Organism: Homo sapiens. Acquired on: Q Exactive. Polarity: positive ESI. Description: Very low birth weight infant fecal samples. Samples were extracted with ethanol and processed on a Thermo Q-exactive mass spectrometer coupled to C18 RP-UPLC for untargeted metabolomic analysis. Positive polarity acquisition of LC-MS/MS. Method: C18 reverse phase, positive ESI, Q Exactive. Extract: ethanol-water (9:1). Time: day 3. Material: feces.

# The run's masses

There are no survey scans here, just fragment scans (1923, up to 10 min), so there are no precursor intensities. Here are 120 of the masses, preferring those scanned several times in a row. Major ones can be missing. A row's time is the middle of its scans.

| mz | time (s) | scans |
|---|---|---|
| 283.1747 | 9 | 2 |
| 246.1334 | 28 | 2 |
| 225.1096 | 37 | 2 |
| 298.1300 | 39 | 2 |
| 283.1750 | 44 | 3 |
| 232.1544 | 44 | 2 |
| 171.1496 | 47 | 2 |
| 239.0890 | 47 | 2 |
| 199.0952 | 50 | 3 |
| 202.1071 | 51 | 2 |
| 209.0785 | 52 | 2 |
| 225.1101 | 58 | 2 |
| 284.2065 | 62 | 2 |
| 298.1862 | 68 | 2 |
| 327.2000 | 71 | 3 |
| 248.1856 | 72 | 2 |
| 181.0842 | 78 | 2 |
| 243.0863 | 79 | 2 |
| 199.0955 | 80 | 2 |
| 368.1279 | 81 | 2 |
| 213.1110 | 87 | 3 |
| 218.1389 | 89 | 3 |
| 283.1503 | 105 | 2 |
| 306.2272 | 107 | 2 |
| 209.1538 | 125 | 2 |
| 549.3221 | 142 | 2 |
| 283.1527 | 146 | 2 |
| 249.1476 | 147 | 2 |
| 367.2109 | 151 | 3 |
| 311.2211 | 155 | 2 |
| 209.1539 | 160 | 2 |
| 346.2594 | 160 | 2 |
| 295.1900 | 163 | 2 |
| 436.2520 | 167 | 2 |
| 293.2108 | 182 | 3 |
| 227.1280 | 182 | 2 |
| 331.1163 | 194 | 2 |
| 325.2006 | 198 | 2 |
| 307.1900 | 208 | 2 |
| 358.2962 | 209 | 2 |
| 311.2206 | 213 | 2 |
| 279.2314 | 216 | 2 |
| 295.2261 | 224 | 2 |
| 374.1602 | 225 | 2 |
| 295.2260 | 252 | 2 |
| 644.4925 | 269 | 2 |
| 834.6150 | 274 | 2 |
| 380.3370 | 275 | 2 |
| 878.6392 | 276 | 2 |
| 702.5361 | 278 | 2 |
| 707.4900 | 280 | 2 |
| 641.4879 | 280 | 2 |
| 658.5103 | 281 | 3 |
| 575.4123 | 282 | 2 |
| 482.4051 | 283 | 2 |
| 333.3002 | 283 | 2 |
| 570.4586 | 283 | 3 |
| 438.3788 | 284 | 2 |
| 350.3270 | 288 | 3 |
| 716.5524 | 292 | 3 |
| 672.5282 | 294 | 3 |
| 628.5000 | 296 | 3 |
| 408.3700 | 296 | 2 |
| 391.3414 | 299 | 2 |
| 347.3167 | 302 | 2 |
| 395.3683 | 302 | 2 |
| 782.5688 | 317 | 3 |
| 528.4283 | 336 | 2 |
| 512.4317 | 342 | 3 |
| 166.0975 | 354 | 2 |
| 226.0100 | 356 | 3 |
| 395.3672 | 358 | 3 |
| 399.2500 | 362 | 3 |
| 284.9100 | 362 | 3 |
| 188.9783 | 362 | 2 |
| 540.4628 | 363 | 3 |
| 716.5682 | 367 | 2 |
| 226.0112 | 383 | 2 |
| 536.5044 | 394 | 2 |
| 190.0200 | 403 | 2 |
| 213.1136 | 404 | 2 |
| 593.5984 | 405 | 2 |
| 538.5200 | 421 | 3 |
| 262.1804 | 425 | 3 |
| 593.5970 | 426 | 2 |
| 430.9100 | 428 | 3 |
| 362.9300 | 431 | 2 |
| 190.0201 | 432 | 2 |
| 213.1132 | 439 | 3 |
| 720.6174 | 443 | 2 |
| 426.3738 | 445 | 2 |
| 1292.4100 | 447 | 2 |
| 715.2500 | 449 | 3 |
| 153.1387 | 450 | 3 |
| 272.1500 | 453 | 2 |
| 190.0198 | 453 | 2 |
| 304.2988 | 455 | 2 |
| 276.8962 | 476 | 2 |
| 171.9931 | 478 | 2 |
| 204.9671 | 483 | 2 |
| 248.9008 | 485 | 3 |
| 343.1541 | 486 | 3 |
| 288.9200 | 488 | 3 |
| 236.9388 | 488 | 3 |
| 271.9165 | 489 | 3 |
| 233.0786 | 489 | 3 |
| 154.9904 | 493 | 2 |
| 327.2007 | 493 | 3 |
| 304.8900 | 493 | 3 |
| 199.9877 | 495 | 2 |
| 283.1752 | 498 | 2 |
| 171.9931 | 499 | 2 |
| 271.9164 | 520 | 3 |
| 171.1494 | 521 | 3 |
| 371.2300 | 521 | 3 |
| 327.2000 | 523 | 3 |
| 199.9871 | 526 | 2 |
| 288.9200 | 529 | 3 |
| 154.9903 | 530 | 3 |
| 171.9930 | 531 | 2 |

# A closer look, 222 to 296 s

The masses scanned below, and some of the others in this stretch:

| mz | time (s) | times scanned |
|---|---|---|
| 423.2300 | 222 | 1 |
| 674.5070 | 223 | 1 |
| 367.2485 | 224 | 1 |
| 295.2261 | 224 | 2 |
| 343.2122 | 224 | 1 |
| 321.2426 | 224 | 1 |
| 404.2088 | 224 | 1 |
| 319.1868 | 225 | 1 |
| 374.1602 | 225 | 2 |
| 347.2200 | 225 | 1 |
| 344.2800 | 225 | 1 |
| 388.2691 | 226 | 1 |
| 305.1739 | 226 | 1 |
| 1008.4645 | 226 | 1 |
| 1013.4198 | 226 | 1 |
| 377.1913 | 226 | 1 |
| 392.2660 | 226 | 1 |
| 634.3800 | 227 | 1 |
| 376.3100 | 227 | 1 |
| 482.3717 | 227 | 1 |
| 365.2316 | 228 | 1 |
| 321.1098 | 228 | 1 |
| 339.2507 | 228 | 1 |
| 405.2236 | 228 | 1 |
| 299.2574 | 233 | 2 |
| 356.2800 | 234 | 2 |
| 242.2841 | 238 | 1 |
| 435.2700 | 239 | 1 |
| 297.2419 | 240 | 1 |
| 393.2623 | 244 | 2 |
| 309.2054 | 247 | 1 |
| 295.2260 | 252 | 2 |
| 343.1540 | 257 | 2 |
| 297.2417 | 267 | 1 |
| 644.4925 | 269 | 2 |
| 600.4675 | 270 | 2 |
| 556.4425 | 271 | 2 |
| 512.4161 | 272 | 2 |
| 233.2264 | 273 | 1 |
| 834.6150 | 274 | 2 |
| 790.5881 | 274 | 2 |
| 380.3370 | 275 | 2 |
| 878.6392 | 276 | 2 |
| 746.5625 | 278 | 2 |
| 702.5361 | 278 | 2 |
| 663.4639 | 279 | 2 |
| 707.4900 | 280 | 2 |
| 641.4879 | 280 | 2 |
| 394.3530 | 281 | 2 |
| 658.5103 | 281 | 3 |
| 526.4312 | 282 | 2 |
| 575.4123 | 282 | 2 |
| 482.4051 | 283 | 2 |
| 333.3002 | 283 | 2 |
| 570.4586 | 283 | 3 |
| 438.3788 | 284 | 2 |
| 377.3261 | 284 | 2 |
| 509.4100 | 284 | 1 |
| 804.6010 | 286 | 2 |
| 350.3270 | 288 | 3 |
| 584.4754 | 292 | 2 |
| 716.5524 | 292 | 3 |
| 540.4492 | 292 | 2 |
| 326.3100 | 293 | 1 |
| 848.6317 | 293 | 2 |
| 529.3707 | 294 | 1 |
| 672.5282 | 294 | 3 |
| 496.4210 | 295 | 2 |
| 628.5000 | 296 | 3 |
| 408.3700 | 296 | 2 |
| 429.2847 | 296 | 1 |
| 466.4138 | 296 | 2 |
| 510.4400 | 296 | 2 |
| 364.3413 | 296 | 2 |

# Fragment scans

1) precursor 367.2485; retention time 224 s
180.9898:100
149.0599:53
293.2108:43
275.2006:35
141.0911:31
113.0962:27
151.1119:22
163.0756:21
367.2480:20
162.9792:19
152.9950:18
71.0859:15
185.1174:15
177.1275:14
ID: Ion C21H35O5+, likely [M+H]+ of C21H34O5; structure open. A better scan would help confirm this.
Peak formulas, by exact mass:
  367.2480 = C21H35O5+ precursor
  293.2108 = C18H29O3+
  275.2006 = C18H27O2+
  185.1174 = C10H17O3+
  177.1275 = C12H17O+
  163.0756 = C10H11O2+
  151.1119 = C10H15O+
  149.0599 = C9H9O2+
  141.0911 = C8H13O2+
  113.0962 = C7H13O+
  71.0859 = C5H11+

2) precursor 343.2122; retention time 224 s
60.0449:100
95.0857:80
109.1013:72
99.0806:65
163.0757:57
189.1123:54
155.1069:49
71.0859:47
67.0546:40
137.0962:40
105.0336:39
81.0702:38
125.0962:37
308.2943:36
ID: Ion C18H31O6+, likely [M+H]+ of C18H30O6; structure open.
Peak formulas, by exact mass:
  189.1123 = C9H17O4+
  163.0757 = C10H11O2+
  155.1069 = C9H15O2+
  137.0962 = C9H13O+
  125.0962 = C8H13O+
  109.1013 = C8H13+
  105.0336 = C7H5O+
  99.0806 = C6H11O+
  95.0857 = C7H11+
  81.0702 = C6H9+
  71.0859 = C5H11+
  67.0546 = C5H7+

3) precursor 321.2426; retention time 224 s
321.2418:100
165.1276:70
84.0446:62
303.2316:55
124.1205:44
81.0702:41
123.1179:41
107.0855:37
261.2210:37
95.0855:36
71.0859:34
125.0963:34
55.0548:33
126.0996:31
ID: Ion C20H33O3+, likely [M+H]+ of C20H32O3; structure open.
Peak formulas, by exact mass:
  321.2418 = C20H33O3+ precursor
  303.2316 = C20H31O2+
  261.2210 = C18H29O+
  165.1276 = C11H17O+
  125.0963 = C8H13O+
  123.1179 = C9H15+
  107.0855 = C8H11+
  95.0855 = C7H11+
  81.0702 = C6H9+
  71.0859 = C5H11+
  55.0548 = C4H7+

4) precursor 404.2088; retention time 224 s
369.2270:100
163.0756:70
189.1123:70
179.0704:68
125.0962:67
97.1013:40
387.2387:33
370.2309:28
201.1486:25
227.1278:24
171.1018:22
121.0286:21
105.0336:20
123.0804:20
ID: Ion formula probably C22H30NO6+. A better scan would help confirm this.
Peak formulas, by exact mass:
  227.1278 = C12H19O4+
  201.1486 = C11H21O3+
  189.1123 = C9H17O4+
  179.0704 = C10H11O3+
  171.1018 = C9H15O3+
  163.0756 = C10H11O2+
  125.0962 = C8H13O+
  123.0804 = C8H11O+
  121.0286 = C7H5O2+
  105.0336 = C7H5O+
  97.1013 = C7H13+

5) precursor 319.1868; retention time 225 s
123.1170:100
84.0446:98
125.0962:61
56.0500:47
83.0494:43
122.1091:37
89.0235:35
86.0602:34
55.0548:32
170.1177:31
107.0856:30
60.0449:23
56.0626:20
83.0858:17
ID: Ion C14H27N2O6+, likely [M+NH4]+ of C14H23NO6; structure open. Another ion of the same compound would help confirm this.
Peak formulas, by exact mass:
  170.1177 = C9H16NO2+
  125.0962 = C8H13O+
  123.1170 = C9H15+
  107.0856 = C8H11+
  89.0235 = C3H5O3+
  86.0602 = C4H8NO+
  84.0446 = C4H6NO+
  83.0858 = C6H11+
  83.0494 = C5H7O+
  60.0449 = C2H6NO+
  56.0500 = C3H6N+
  55.0548 = C4H7+

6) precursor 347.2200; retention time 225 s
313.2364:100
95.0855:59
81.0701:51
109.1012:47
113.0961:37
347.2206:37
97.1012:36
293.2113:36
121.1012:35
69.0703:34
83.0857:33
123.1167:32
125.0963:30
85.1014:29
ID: Ion C19H32NaO4+, likely [M+Na]+ of C19H32O4; structure open. A better scan would help confirm this.
Peak formulas, by exact mass:
  347.2206 = C19H32NaO4+ precursor
  293.2113 = C18H29O3+
  125.0963 = C8H13O+
  123.1167 = C9H15+
  121.1012 = C9H13+
  113.0961 = C7H13O+
  109.1012 = C8H13+
  97.1012 = C7H13+
  95.0855 = C7H11+
  85.1014 = C6H13+
  83.0857 = C6H11+
  81.0701 = C6H9+
  69.0703 = C5H9+

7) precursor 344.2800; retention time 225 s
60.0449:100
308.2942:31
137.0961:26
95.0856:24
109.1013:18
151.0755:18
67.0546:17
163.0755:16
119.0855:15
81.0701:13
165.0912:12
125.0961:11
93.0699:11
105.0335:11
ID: Ion formula probably C19H38NO4+.
Peak formulas, by exact mass:
  165.0912 = C10H13O2+
  163.0755 = C10H11O2+
  151.0755 = C9H11O2+
  137.0961 = C9H13O+
  125.0961 = C8H13O+
  119.0855 = C9H11+
  109.1013 = C8H13+
  105.0335 = C7H5O+
  95.0856 = C7H11+
  93.0699 = C7H9+
  81.0701 = C6H9+
  67.0546 = C5H7+
  60.0449 = C2H6NO+

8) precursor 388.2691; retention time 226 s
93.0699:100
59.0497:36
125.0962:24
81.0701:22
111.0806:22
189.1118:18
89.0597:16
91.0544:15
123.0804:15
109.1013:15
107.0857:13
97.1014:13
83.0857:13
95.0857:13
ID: Ion C20H38NO6+, likely [M+NH4]+ of C20H34O6; structure open.
Peak formulas, by exact mass:
  189.1118 = C9H17O4+
  125.0962 = C8H13O+
  123.0804 = C8H11O+
  111.0806 = C7H11O+
  109.1013 = C8H13+
  107.0857 = C8H11+
  97.1014 = C7H13+
  95.0857 = C7H11+
  93.0699 = C7H9+
  91.0544 = C7H7+
  89.0597 = C4H9O2+
  83.0857 = C6H11+
  81.0701 = C6H9+
  59.0497 = C3H7O+

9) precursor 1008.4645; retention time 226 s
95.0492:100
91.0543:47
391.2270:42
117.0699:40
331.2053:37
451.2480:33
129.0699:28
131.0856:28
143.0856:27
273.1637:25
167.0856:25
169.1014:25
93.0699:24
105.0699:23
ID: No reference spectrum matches. No formula scored well. By mass alone: 169.1014 C13H13+, 143.0856 C11H11+, 131.0856 C10H11+, 129.0699 C10H9+, 117.0699 C9H9+, 105.0699 C8H9+, 93.0699 C7H9+, 91.0543 C7H7+. Possible markers: 91.0543 (benzyl or tropylium).

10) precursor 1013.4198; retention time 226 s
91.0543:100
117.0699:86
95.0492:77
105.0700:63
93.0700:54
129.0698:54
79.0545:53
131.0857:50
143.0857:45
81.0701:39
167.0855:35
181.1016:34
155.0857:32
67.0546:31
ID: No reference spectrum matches. No formula scored well. By mass alone: 155.0857 C12H11+, 143.0857 C11H11+, 131.0857 C10H11+, 129.0698 C10H9+, 117.0699 C9H9+, 105.0700 C8H9+, 93.0700 C7H9+, 91.0543 C7H7+, 81.0701 C6H9+, 79.0545 C6H7+, 67.0546 C5H7+. Possible markers: 91.0543 (benzyl or tropylium).

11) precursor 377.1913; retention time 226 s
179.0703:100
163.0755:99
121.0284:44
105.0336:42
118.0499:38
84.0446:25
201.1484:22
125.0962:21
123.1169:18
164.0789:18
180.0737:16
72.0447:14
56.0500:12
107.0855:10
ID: Ion formula probably C16H29N2O8+. This spectrum alone may not be enough to confirm it.
Peak formulas, by exact mass:
  201.1484 = C11H21O3+
  179.0703 = C10H11O3+
  163.0755 = C10H11O2+
  125.0962 = C8H13O+
  123.1169 = C9H15+
  121.0284 = C7H5O2+
  118.0499 = C4H8NO3+
  107.0855 = C8H11+
  105.0336 = C7H5O+
  84.0446 = C4H6NO+
  72.0447 = C3H6NO+
  56.0500 = C3H6N+

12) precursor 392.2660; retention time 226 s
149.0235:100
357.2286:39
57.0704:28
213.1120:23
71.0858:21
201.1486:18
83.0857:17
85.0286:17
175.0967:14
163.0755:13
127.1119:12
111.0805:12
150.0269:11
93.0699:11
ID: Ion formula probably C19H38NO7+.
Peak formulas, by exact mass:
  357.2286 = C19H33O6+
  213.1120 = C11H17O4+
  201.1486 = C11H21O3+
  175.0967 = C8H15O4+
  163.0755 = C10H11O2+
  149.0235 = C8H5O3+
  127.1119 = C8H15O+
  111.0805 = C7H11O+
  93.0699 = C7H9+
  85.0286 = C4H5O2+
  83.0857 = C6H11+
  71.0858 = C5H11+
  57.0704 = C4H9+

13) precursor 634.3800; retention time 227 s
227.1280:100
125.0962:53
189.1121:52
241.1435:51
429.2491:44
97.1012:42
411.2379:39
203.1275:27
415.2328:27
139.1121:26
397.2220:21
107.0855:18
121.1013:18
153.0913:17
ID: Ion formula probably C31H56NO12+.
Peak formulas, by exact mass:
  429.2491 = C22H37O8+
  415.2328 = C21H35O8+
  411.2379 = C22H35O7+
  397.2220 = C21H33O7+
  241.1435 = C13H21O4+
  227.1280 = C12H19O4+
  203.1275 = C10H19O4+
  189.1121 = C9H17O4+
  153.0913 = C9H13O2+
  139.1121 = C9H15O+
  125.0962 = C8H13O+
  121.1013 = C9H13+
  107.0855 = C8H11+
  97.1012 = C7H13+

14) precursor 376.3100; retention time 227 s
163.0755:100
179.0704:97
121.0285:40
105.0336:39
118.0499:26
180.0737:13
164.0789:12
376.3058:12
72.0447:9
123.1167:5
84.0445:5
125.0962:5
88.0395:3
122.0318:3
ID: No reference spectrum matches. No formula scored well. By mass alone: 123.1167 C9H15+, 118.0499 C4H8NO3+, 84.0445 C4H6NO+, 72.0447 C3H6NO+.

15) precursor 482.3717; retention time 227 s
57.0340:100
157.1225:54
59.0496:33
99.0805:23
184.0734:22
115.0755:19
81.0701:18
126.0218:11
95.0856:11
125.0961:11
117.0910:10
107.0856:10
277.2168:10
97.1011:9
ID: Ion C24H52NO8+, likely [M+NH4]+ of C24H48O8; structure open.
Peak formulas, by exact mass:
  157.1225 = C9H17O2+
  125.0961 = C8H13O+
  117.0910 = C6H13O2+
  115.0755 = C6H11O2+
  107.0856 = C8H11+
  99.0805 = C6H11O+
  97.1011 = C7H13+
  95.0856 = C7H11+
  81.0701 = C6H9+
  59.0496 = C3H7O+
  57.0340 = C3H5O+
Chance of each structure for C24H48O8 [M+NH4]+:
  0.10 C=CCOCC(C)OCC(C)OCC(C)OCC(C)OCC(C)OCC(C)OCC(C)O (in silico)
  0.08 1,5,9,13,17,21,25,29-octaoxacyclodotriacontane, C1COCCCOCCCOCCCOCCCOCCCOCCCOCCCOC1
  0.82 none of these

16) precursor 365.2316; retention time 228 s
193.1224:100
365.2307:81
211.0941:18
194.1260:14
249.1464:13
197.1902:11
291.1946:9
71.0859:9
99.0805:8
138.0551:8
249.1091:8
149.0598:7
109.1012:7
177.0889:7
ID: Ion formula probably C19H34NaO5+. Another ion of the same compound would help confirm this.
Peak formulas, by exact mass:
  365.2307 = C19H34NaO5+ precursor
  249.1464 = C13H22NaO3+
  249.1091 = C12H18NaO4+
  211.0941 = C9H16NaO4+
  197.1902 = C13H25O+
  193.1224 = C12H17O2+
  177.0889 = C9H14NaO2+
  149.0598 = C9H9O2+
  109.1012 = C8H13+
  99.0805 = C6H11O+
  71.0859 = C5H11+

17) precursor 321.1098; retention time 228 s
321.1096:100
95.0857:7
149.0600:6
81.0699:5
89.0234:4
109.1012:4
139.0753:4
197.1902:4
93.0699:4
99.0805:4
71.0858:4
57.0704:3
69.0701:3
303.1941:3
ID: Ion formula probably C15H22KO5+.
Peak formulas, by exact mass:
  321.1096 = C15H22KO5+ precursor
  149.0600 = C9H9O2+
  139.0753 = C8H11O2+
  109.1012 = C8H13+
  99.0805 = C6H11O+
  95.0857 = C7H11+
  93.0699 = C7H9+
  89.0234 = C3H5O3+
  81.0699 = C6H9+
  71.0858 = C5H11+
  69.0701 = C5H9+
  57.0704 = C4H9+

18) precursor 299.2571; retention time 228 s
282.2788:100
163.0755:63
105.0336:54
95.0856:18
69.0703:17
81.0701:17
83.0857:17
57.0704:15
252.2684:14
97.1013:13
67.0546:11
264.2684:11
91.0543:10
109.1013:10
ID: Ion formula probably C18H35O3+.

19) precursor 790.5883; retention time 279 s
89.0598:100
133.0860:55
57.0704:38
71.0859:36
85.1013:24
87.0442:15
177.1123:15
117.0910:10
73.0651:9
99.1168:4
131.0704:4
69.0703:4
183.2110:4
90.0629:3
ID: Ion C39H84NO14+, likely [M+NH4]+ of C39H80O14; structure open. Class: Organooxygen compounds.
Peak formulas, by exact mass:
  177.1123 = C8H17O4+
  133.0860 = C6H13O3+
  117.0910 = C6H13O2+
  89.0598 = C4H9O2+
  87.0442 = C4H7O2+
  85.1013 = C6H13+
  73.0651 = C4H9O+
  71.0859 = C5H11+
  57.0704 = C4H9+
Chance of each structure for C39H80O14 [M+NH4]+:
  0.26 CCCCCCCCCCCCCOCCOCCOCCOCCOCCOCCOCCOCCOCCOCCOCCOCCOCCO
  0.05 CC(C)CCCCCCCCCCOCCOCCOCCOCCOCCOCCOCCOCCOCCOCCOCCOCCOCCO
  0.69 none of these

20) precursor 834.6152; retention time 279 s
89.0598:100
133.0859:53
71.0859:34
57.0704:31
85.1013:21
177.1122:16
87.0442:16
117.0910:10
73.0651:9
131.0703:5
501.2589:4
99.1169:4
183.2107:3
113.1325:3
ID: Ion C41H88NO15+, likely [M+NH4]+ of C41H84O15; structure open. Class: Organooxygen compounds.
Peak formulas, by exact mass:
  177.1122 = C8H17O4+
  133.0859 = C6H13O3+
  131.0703 = C6H11O3+
  117.0910 = C6H13O2+
  89.0598 = C4H9O2+
  87.0442 = C4H7O2+
  85.1013 = C6H13+
  73.0651 = C4H9O+
  71.0859 = C5H11+
  57.0704 = C4H9+
Chance of each structure for C41H84O15 [M+NH4]+:
  0.28 CCCCCCCCCCCCCOCCOCCOCCOCCOCCOCCOCCOCCOCCOCCOCCOCCOCCOCCO
  0.06 CC(C)CCCCCCCCCCOCCOCCOCCOCCOCCOCCOCCOCCOCCOCCOCCOCCOCCOCCO
  0.66 none of these

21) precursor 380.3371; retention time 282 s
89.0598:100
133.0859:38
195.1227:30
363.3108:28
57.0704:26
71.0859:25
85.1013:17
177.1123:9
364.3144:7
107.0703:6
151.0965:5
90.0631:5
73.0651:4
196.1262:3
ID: [M+NH4]+ of C20H42O5; probably 3,6,9,12-Tetraoxatetracosan-1-ol, CCCCCCCCCCCCOCCOCCOCCOCCO or a near isomer. Class: Organooxygen compounds.
Peak formulas, by exact mass:
  363.3108 = C20H43O5+
  195.1227 = C8H19O5+
  151.0965 = C6H15O4+
  107.0703 = C4H11O3+
  85.1013 = C6H13+
  71.0859 = C5H11+
  57.0704 = C4H9+

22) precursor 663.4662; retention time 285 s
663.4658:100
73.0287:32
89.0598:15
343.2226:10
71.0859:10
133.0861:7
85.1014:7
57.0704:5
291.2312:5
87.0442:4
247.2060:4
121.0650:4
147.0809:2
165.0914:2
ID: Ion C33H68NaO11+, likely [M+Na]+ of C33H68O11; structure open. Class: Organooxygen compounds. Another ion of the same compound would help confirm this.
Peak formulas, by exact mass:
  663.4658 = C33H68NaO11+ precursor
  247.2060 = C17H27O+
  165.0914 = C10H13O2+
  147.0809 = C10H11O+
  133.0861 = C6H13O3+
  121.0650 = C8H9O+
  89.0598 = C4H9O2+
  87.0442 = C4H7O2+
  85.1014 = C6H13+
  73.0287 = C3H5O2+
  71.0859 = C5H11+
  57.0704 = C4H9+

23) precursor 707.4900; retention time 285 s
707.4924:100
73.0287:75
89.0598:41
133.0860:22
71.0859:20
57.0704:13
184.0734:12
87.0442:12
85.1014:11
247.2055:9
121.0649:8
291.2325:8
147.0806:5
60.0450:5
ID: Ion formula probably C35H72NaO12+. Another ion of the same compound would help confirm this.
Peak formulas, by exact mass:
  707.4924 = C35H72NaO12+ precursor
  291.2325 = C19H31O2+
  247.2055 = C17H27O+
  147.0806 = C10H11O+
  133.0860 = C6H13O3+
  121.0649 = C8H9O+
  89.0598 = C4H9O2+
  87.0442 = C4H7O2+
  85.1014 = C6H13+
  73.0287 = C3H5O2+
  71.0859 = C5H11+
  57.0704 = C4H9+

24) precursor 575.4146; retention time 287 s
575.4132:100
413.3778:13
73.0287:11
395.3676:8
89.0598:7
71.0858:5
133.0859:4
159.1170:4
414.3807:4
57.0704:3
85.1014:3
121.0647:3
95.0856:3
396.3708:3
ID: Tentatively CCCCCCCCCCCCCOCCOCCOCCOCCOCCOCCOCCOCCO or a related isomer (C29H60O9, [M+Na]+). Another ion of the same compound would help confirm this.
Peak formulas, by exact mass:
  575.4132 = C29H60NaO9+ precursor
  159.1170 = C12H15+
  133.0859 = C6H13O3+
  121.0647 = C8H9O+
  95.0856 = C7H11+
  89.0598 = C4H9O2+
  85.1014 = C6H13+
  73.0287 = C3H5O2+
  71.0858 = C5H11+
  57.0704 = C4H9+

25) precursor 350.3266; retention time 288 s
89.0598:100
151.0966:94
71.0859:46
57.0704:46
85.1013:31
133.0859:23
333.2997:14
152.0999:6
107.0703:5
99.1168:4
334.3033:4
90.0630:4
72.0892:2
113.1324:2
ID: Tentatively 2-[2-(2-tridecoxyethoxy)ethoxy]ethanol, CCCCCCCCCCCCCOCCOCCOCCO or a related isomer (C19H40O4, [M+NH4]+). Class: Organooxygen compounds.
Peak formulas, by exact mass:
  333.2997 = C19H41O4+
  151.0966 = C6H15O4+
  107.0703 = C4H11O3+
  99.1168 = C7H15+
  85.1013 = C6H13+
  71.0859 = C5H11+
  57.0704 = C4H9+

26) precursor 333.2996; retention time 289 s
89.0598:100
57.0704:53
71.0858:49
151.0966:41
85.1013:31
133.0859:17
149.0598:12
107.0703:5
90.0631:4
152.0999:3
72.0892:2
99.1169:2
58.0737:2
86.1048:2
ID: Comes out with scan 25, and together they fit one molecule, C19H40O4, as [M+NH4]+ there and [M+H]+ here. Tentatively 2-[2-(2-tridecoxyethoxy)ethoxy]ethanol, CCCCCCCCCCCCCOCCOCCOCCO or a related isomer (C19H40O4, [M+H]+). Class: Organooxygen compounds.
Peak formulas, by exact mass:
  151.0966 = C6H15O4+
  107.0703 = C4H11O3+
  85.1013 = C6H13+
  71.0858 = C5H11+
  57.0704 = C4H9+

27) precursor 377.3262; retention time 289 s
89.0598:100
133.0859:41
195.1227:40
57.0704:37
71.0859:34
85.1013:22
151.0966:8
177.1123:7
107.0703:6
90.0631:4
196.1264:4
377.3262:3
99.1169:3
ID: Ion C21H45O5+, likely [M+H]+ of C21H44O5; structure open.
Peak formulas, by exact mass:
  377.3262 = C21H45O5+ precursor
  195.1227 = C8H19O5+
  151.0966 = C6H15O4+
  107.0703 = C4H11O3+
  85.1013 = C6H13+
  71.0859 = C5H11+
  57.0704 = C4H9+
Chance of each structure for C21H44O5 [M+H]+:
  0.44 2-[2-[2-(2-tridecoxyethoxy)ethoxy]ethoxy]ethanol, CCCCCCCCCCCCCOCCOCCOCCOCCO
  0.56 none of these

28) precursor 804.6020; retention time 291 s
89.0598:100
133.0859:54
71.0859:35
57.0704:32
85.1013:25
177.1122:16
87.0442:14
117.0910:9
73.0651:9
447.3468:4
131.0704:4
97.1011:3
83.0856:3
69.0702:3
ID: Tentatively CCCCCCCCCCCCCCOCCOCCOCCOCCOCCOCCOCCOCCOCCOCCOCCOCCOCCO or a related isomer (C40H82O14, [M+NH4]+).
Peak formulas, by exact mass:
  177.1122 = C8H17O4+
  133.0859 = C6H13O3+
  117.0910 = C6H13O2+
  89.0598 = C4H9O2+
  87.0442 = C4H7O2+
  85.1013 = C6H13+
  73.0651 = C4H9O+
  71.0859 = C5H11+
  57.0704 = C4H9+

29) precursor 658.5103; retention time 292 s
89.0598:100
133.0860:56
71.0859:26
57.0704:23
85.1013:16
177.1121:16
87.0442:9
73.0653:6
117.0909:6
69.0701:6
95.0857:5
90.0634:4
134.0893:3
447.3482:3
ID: Elutes with scan 22, and the two masses fit one molecule, C33H68O11, as [M+Na]+ there and [M+NH4]+ here. Tentatively C13-Alcohol-10-ethoxylate, CCCCCCCCCCCCCOCCOCCOCCOCCOCCOCCOCCOCCOCCOCCO or a related isomer (C33H68O11, [M+NH4]+). Class: Organooxygen compounds.
Peak formulas, by exact mass:
  177.1121 = C8H17O4+
  133.0860 = C6H13O3+
  117.0909 = C6H13O2+
  95.0857 = C7H11+
  89.0598 = C4H9O2+
  87.0442 = C4H7O2+
  85.1013 = C6H13+
  73.0653 = C4H9O+
  71.0859 = C5H11+
  69.0701 = C5H9+
  57.0704 = C4H9+
Chance of each structure for C33H68O11 [M+NH4]+:
  0.38 C13-Alcohol-10-ethoxylate, CCCCCCCCCCCCCOCCOCCOCCOCCOCCOCCOCCOCCOCCOCCO
  0.04 CC(C)CCCCCCCCCCOCCOCCOCCOCCOCCOCCOCCOCCOCCOCCO
  0.58 none of these

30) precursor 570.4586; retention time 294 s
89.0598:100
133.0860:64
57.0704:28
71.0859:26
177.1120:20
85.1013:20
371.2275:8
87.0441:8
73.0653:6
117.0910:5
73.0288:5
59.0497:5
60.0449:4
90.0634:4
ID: Appears at about the same time as scan 24, and the two masses fit one molecule, C29H60O9, as [M+Na]+ there and [M+NH4]+ here. Tentatively CCCCCCCCCCCCCOCCOCCOCCOCCOCCOCCOCCOCCO or a related isomer (C29H60O9, [M+NH4]+). Class: Organooxygen compounds.
Peak formulas, by exact mass:
  371.2275 = C16H35O9+
  177.1120 = C8H17O4+
  133.0860 = C6H13O3+
  117.0910 = C6H13O2+
  89.0598 = C4H9O2+
  87.0441 = C4H7O2+
  85.1013 = C6H13+
  73.0653 = C4H9O+
  73.0288 = C3H5O2+
  71.0859 = C5H11+
  59.0497 = C3H7O+
  57.0704 = C4H9+

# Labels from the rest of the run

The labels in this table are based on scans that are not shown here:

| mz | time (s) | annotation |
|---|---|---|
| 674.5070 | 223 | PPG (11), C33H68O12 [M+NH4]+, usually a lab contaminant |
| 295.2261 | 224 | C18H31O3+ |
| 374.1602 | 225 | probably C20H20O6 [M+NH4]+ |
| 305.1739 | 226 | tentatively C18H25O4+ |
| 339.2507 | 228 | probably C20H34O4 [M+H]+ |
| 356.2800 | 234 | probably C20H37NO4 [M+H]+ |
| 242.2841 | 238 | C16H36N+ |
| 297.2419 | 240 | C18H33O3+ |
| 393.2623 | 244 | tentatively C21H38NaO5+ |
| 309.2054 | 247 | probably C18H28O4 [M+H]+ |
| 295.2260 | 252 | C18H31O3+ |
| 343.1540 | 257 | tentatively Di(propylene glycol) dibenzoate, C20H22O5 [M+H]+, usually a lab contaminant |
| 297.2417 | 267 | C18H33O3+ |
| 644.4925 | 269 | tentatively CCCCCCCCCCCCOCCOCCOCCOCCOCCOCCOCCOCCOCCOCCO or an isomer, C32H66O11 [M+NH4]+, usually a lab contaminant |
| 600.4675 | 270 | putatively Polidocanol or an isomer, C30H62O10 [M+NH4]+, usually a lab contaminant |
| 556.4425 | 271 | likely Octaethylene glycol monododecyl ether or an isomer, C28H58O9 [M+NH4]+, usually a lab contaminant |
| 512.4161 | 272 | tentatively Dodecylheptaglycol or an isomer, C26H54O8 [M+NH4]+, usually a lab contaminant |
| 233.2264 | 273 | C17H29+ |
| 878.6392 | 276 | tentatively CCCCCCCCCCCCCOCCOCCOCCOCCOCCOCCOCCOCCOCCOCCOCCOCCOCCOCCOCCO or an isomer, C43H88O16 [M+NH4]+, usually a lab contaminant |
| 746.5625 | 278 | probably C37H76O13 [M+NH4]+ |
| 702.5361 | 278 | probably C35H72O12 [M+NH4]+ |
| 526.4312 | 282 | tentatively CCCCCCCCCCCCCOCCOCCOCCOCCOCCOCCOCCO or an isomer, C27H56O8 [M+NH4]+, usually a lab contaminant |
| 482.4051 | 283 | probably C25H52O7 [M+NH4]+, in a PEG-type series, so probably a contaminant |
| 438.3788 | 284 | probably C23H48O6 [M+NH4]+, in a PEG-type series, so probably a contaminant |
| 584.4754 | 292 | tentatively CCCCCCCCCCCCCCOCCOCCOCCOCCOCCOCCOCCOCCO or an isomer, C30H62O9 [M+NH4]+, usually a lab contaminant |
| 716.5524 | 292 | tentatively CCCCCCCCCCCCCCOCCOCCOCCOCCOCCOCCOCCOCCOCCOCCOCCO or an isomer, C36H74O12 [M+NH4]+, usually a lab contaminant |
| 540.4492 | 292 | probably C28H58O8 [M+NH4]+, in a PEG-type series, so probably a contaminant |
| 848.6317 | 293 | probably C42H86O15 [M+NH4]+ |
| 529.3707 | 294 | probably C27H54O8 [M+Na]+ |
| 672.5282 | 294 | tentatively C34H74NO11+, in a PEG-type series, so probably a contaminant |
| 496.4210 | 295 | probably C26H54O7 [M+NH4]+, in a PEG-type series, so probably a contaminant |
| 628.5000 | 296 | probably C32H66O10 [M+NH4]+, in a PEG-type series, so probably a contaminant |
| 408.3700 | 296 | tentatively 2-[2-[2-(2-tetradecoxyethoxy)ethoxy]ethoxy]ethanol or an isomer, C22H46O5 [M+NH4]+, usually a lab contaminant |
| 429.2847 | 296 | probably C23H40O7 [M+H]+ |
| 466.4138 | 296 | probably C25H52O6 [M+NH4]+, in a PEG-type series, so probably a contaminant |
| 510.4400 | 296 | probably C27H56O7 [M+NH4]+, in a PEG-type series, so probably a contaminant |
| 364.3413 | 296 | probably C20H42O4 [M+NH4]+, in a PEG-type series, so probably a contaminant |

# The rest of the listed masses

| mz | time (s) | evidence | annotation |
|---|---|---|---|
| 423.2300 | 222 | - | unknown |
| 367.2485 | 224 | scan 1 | probably C21H34O5 [M+H]+ |
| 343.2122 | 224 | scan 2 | probably C18H30O6 [M+H]+ |
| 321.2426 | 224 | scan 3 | probably C20H32O3 [M+H]+ |
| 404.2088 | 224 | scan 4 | tentatively C22H30NO6+ |
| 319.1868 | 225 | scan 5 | probably C14H23NO6 [M+NH4]+ |
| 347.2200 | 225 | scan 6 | probably C19H32O4 [M+Na]+ |
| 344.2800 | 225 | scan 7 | tentatively C19H38NO4+ |
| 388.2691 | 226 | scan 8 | probably C20H34O6 [M+NH4]+ |
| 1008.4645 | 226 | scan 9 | unknown |
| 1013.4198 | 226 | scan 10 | unknown |
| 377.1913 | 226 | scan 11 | tentatively C16H29N2O8+ |
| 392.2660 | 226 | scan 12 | tentatively C19H38NO7+ |
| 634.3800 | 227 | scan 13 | tentatively C31H56NO12+ |
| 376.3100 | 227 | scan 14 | unknown |
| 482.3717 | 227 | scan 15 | probably C24H48O8 [M+NH4]+ |
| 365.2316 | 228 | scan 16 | tentatively C19H34NaO5+ |
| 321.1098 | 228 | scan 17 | tentatively C15H22KO5+ |
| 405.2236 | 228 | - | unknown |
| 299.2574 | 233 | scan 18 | tentatively C18H35O3+ |
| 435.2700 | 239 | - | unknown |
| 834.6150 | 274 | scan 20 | probably C41H84O15 [M+NH4]+ |
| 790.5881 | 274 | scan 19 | probably C39H80O14 [M+NH4]+ |
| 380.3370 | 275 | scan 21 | likely 3,6,9,12-Tetraoxatetracosan-1-ol or an isomer, C20H42O5 [M+NH4]+, usually a lab contaminant |
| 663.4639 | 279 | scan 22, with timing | probably [M+Na]+ of the molecule that gives 658.5103 (tentatively C13-Alcohol-10-ethoxylate or an isomer), usually a lab contaminant |
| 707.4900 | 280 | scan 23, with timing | probably [M+Na]+ of the molecule that gives 702.5361 (C35H72O12) |
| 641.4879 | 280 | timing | probably [M+H]+ of the molecule that gives 658.5103 (tentatively C13-Alcohol-10-ethoxylate or an isomer), usually a lab contaminant |
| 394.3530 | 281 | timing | probably [M+NH4]+ of the molecule that gives 377.3261 (C21H44O5) |
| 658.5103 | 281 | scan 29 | tentatively C13-Alcohol-10-ethoxylate or an isomer, C33H68O11 [M+NH4]+, usually a lab contaminant |
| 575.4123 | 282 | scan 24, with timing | probably [M+Na]+ of the molecule that gives 570.4586 (tentatively CCCCCCCCCCCCCOCCOCCOCCOCCOCCOCCOCCOCCO or an isomer), usually a lab contaminant |
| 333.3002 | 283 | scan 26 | tentatively 2-[2-(2-tridecoxyethoxy)ethoxy]ethanol or an isomer, C19H40O4 [M+H]+, usually a lab contaminant |
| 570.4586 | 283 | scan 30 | tentatively CCCCCCCCCCCCCOCCOCCOCCOCCOCCOCCOCCOCCO or an isomer, C29H60O9 [M+NH4]+, usually a lab contaminant |
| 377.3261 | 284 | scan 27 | probably C21H44O5 [M+H]+ |
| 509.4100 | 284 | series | probably an ethoxylated polymer, in a series with steps of C2H4O |
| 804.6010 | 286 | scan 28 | tentatively CCCCCCCCCCCCCCOCCOCCOCCOCCOCCOCCOCCOCCOCCOCCOCCOCCOCCO or an isomer, C40H82O14 [M+NH4]+, usually a lab contaminant |
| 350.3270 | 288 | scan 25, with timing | probably [M+NH4]+ of the molecule that gives 333.3002 (tentatively 2-[2-(2-tridecoxyethoxy)ethoxy]ethanol or an isomer), usually a lab contaminant |
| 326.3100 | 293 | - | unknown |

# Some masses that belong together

- At 278 s, 2 masses probably come from one molecule, C35H72O12: 702.5361 [M+NH4]+ and 707.4900 [M+Na]+.
- At 281 s, 3 masses probably come from one molecule, tentatively C13-Alcohol-10-ethoxylate or an isomer (C33H68O11), usually a lab contaminant: 658.5103 [M+NH4]+, 641.4879 [M+H]+ and 663.4639 [M+Na]+.
- At 283 s, 2 masses probably come from one molecule, tentatively 2-[2-(2-tridecoxyethoxy)ethoxy]ethanol or an isomer (C19H40O4), usually a lab contaminant: 333.3002 [M+H]+ and 350.3270 [M+NH4]+.
- At 283 s, 2 masses probably come from one molecule, tentatively CCCCCCCCCCCCCOCCOCCOCCOCCOCCOCCOCCOCCO or an isomer (C29H60O9), usually a lab contaminant: 570.4586 [M+NH4]+ and 575.4123 [M+Na]+.
- At 284 s, 2 masses probably come from one molecule, C21H44O5: 377.3261 [M+H]+ and 394.3530 [M+NH4]+.